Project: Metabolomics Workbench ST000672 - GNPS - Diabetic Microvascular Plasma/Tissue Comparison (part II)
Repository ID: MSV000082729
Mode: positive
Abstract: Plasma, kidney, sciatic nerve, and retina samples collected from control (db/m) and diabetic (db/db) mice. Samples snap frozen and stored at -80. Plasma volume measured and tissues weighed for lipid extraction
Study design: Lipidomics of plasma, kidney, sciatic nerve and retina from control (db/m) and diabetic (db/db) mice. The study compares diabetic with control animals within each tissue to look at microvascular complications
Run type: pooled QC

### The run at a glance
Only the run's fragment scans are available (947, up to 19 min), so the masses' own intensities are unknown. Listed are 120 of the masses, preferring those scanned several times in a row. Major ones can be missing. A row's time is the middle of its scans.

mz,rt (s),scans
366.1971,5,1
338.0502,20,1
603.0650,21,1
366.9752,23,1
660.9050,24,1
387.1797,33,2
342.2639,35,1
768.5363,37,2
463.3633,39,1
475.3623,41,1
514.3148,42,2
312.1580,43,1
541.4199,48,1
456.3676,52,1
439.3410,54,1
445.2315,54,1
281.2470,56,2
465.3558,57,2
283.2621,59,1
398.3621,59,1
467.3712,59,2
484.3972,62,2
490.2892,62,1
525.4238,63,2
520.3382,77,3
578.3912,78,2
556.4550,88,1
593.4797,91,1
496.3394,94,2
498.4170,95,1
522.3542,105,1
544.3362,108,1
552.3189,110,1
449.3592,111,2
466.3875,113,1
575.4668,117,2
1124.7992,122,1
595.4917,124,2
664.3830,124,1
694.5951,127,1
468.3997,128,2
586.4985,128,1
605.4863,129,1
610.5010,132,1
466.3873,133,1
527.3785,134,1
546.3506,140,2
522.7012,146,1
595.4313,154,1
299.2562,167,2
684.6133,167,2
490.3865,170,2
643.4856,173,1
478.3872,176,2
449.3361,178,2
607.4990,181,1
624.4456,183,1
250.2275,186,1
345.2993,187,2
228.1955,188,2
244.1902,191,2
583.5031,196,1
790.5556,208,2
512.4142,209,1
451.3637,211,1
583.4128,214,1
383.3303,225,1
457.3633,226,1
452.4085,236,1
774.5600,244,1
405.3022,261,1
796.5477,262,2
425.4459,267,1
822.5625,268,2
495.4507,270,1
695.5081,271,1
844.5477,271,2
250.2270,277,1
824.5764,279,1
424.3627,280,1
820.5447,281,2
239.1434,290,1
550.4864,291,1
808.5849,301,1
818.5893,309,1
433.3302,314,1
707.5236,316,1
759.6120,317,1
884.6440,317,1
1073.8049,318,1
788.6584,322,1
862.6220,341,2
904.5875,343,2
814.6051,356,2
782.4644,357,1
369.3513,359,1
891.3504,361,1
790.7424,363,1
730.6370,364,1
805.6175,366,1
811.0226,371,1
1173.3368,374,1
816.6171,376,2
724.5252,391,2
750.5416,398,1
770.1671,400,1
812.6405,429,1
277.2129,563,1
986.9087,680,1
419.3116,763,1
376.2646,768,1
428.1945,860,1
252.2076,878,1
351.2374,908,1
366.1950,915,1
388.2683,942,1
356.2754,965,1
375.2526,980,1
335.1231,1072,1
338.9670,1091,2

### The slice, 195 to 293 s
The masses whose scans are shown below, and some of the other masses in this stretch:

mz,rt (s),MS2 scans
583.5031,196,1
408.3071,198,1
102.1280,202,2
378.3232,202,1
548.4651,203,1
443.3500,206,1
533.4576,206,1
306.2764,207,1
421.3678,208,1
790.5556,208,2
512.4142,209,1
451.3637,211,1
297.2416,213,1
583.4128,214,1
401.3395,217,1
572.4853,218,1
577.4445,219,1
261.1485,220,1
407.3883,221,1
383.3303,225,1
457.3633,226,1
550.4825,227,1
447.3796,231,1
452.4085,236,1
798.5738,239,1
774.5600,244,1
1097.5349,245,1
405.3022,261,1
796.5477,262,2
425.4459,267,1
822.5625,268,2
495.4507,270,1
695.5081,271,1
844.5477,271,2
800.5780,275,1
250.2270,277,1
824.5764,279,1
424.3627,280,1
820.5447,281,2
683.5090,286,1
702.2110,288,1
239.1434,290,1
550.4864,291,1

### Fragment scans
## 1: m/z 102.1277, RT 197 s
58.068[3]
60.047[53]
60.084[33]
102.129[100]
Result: Ion formula probably C6H16N+.

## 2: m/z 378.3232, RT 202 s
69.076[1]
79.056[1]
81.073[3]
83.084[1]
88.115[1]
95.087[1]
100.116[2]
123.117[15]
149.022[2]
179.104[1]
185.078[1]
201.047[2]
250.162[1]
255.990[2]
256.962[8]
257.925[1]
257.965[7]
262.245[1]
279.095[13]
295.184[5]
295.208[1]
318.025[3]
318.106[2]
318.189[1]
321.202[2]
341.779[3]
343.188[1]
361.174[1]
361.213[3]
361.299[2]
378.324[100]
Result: Losses from the precursor: NH3 to 361.299. Fragments with one fitting formula: 123.117 C9H15+. Formula: undetermined. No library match.

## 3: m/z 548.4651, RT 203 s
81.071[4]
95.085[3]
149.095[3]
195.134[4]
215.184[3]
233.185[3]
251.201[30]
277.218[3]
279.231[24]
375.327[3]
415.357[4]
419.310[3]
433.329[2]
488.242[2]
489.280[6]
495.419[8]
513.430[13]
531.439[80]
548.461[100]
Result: Losses from the precursor: NH3 to 531.439, H2O + NH3 to 513.430. Formula: undetermined. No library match.

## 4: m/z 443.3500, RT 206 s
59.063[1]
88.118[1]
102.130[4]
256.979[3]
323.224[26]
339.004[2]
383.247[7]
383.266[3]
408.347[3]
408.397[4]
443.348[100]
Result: Ion formula probably C27H48NaO3+. Another ion of the same compound would help confirm this.

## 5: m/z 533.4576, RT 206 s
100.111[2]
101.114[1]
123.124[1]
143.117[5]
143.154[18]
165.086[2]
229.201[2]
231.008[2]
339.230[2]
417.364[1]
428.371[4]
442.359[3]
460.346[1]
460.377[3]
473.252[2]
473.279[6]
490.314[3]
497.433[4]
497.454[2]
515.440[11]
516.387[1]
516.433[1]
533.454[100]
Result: Fragments with one fitting formula: 143.154 C8H19N2+, 100.111 C6H14N+. Formula: undetermined. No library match.

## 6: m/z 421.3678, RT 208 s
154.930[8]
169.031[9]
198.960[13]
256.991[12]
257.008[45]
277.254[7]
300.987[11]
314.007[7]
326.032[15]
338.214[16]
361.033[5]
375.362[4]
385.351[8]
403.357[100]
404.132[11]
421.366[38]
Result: Ion formula probably C27H49O3+.

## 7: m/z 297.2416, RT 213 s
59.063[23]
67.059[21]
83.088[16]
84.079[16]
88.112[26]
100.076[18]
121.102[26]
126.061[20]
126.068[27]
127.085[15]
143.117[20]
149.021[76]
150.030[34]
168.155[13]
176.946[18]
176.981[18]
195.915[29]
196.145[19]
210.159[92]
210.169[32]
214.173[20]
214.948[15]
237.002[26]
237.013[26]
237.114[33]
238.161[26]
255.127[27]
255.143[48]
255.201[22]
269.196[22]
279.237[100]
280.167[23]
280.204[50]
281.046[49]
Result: Fragments with one fitting formula: 121.102 C9H13+, 88.112 C5H14N+. Formula: undetermined. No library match.

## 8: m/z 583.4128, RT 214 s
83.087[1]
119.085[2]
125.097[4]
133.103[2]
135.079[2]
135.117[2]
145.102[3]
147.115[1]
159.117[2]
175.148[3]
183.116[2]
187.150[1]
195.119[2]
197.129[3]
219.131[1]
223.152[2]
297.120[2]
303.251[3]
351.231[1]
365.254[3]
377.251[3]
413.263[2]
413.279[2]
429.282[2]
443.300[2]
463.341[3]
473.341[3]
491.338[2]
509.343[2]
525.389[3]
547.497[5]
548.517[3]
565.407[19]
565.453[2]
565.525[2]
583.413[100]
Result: Ion formula probably C40H55O3+.
Chance of each structure:
  Adonixanthin, CC(C=CC=C(C)C=CC1=C(C)CC(O)CC1(C)C)=CC=CC=C(C)C=CC=C(C)C=CC1=C(C)C(=O)C(O)CC1(C)C as [M+H]+: 0.19
  Cyclodiadinoxanthin, CC(C#CC1=C(C)CC(O)CC1(C)C)=CC=CC(C)=CC=CC=C(C)C=CC=C(C)C=CC12OC(CC1(C)C)CC2(C)O as [M+H]+: 0.13
  CC(C=CC=C(C)C=CC1=C(C)CC(O)CC1(C)C)=CC=CC=C(C)C=CC=C(C)C=CC12OC(CC1(C)C)C(=O)C2C as [M+H]+: 0.07
  CC(C=CC=C(C)C=CC12OC(CC1(C)C)CC2(C)O)=CC=CC=C(C)C=CC=C(C)C=CC12OC1(C)CC(O)CC2(C)C as [M+H-H2O]+: 0.05
  none of these: 0.56
Annotated peaks:
  m/z 583.413 C40H55O3+ (precursor)
  m/z 565.407 C40H53O2+ (loss of H2O)
  m/z 509.343 C36H45O2+ (loss of C4H10O)
  m/z 473.341 C33H45O2+
  m/z 351.231 C24H31O2+
  m/z 175.148 C13H19+
  m/z 159.117 C12H15+
  m/z 145.102 C11H13+
  m/z 135.117 C10H15+
  m/z 125.097 C8H13O+
  m/z 119.085 C9H11+

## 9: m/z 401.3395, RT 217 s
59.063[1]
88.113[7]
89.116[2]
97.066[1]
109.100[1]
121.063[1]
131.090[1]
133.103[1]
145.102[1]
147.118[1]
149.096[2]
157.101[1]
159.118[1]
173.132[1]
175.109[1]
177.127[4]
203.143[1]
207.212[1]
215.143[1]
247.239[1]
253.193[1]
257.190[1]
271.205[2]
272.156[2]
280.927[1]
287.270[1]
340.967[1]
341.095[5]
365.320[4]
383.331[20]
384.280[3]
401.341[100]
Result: Ion C27H45O2+, likely [M+H]+ of C27H44O2; structure open.
Chance of each structure for C27H44O2 [M+H]+:
  alfacalcidol, C=C1C(=CC=C2CCCC3(C)C2CCC3C(C)CCCC(C)C)CC(O)CC1O: 0.25
  7-Dehydrocholesterol 5,6-oxide, CC(C)CCCC(C)C1CCC2C3=CC4OC45CC(O)CCC5(C)C3CCC21C: 0.09
  cholesta-5,7-dien-3beta,25-diol, CC(CCCC(C)(C)O)C1CCC2C3=CC=C4CC(O)CCC4(C)C3CCC21C: 0.08
  none of these: 0.58
Annotated peaks:
  m/z 401.341 C27H45O2+ (precursor)
  m/z 383.331 C27H43O+ (loss of H2O)
  m/z 365.320 C27H41+ (loss of 2 H2O)
  m/z 271.205 C19H27O+
  m/z 257.190 C18H25O+
  m/z 177.127 C12H17O+
  m/z 159.118 C12H15+
  m/z 149.096 C10H13O+
  m/z 109.100 C8H13+
  m/z 97.066 C6H9O+

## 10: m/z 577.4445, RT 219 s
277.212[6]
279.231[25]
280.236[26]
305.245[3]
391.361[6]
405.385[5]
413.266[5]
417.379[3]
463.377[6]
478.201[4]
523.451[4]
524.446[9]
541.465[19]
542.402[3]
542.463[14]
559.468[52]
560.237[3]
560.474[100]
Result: Ion formula probably C35H61O6+.

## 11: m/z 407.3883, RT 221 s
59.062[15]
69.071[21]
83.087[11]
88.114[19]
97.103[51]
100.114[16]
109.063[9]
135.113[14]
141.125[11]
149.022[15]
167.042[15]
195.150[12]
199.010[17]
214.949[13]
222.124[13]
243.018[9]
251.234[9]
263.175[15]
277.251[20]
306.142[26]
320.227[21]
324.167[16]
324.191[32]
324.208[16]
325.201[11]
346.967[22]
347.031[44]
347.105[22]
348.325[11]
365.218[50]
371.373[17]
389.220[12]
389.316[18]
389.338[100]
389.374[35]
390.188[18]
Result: Fragments with one fitting formula: 135.113 C5H15N2O2+, 69.071 C5H9+. Formula: undetermined. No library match.

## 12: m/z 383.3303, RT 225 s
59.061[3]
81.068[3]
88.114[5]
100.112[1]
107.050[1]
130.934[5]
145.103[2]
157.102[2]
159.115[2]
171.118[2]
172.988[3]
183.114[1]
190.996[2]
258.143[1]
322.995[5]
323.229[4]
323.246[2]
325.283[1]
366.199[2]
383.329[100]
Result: Fragments with one fitting formula: 171.118 C13H15+, 157.102 C12H13+, 107.050 C7H7O+, 100.112 C6H14N+, 59.061 C2H7N2+. Formula: undetermined. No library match.

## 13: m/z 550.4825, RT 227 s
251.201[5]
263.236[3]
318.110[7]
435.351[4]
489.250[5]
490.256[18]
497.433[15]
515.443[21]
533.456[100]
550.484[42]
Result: Losses from the precursor: NH3 to 533.456. Candidate ion formulas, none certain: C34H64NO4+, score 0.58. If right, neutral C34H60O4, [M+NH4]+. Assuming C34H64NO4+: peaks explained: 533.456 C34H61O4+, 251.201 C16H27O2+. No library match.

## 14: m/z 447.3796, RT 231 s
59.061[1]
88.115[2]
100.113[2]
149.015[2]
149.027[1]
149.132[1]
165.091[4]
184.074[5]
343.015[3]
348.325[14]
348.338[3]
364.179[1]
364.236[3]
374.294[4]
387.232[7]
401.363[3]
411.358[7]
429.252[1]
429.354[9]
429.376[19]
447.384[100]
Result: Fragments with one fitting formula: 149.132 C11H17+, 59.061 C2H7N2+. Formula: undetermined. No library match.

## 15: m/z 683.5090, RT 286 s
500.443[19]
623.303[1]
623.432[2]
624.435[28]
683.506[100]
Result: Candidate ion formulas, none certain: C36H73N2NaO6P+, score 0.22. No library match.

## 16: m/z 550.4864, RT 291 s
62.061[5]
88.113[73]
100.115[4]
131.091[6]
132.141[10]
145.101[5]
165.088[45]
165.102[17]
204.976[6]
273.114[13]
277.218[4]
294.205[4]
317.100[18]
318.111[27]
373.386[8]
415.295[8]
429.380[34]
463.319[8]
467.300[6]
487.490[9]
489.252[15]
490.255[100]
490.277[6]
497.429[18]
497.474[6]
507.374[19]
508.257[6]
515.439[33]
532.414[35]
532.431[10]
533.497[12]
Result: Fragments with one fitting formula: 88.113 C5H14N+, 62.061 C2H8NO+. Formula: undetermined. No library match.

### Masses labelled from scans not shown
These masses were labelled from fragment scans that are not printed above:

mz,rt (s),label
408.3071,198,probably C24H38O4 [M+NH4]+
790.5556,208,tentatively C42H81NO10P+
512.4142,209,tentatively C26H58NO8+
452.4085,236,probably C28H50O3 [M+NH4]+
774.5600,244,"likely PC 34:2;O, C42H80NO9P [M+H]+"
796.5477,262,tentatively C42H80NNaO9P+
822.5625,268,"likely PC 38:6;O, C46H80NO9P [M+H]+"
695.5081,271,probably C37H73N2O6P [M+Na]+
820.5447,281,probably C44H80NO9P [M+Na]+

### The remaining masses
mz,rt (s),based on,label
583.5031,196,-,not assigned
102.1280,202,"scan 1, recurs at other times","tentatively C6H16N+ (perhaps background, or a peak's tail)"
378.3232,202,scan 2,not assigned
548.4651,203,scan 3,not assigned
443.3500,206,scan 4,tentatively C27H48NaO3+
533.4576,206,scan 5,not assigned
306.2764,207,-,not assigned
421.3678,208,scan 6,tentatively C27H49O3+
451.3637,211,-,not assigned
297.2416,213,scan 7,not assigned
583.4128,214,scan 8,tentatively C40H55O3+
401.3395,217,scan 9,probably C27H44O2 [M+H]+
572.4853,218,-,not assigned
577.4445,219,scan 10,tentatively C35H61O6+
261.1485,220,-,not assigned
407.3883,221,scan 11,not assigned
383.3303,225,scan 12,not assigned
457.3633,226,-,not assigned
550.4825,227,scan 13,not assigned
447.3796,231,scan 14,not assigned
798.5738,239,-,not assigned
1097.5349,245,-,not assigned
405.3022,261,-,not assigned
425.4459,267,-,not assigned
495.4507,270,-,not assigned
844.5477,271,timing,probably [M+Na]+ of the molecule that gives 822.5625 (likely PC 38:6;O)
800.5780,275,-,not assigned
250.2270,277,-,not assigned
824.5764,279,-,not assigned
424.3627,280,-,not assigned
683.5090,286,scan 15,not assigned
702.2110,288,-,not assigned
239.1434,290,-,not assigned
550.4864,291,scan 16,not assigned

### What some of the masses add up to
- At 268 s, 2 masses probably come from one molecule, likely PC 38:6;O (C46H80NO9P): 822.5625 [M+H]+ and 844.5477 [M+Na]+.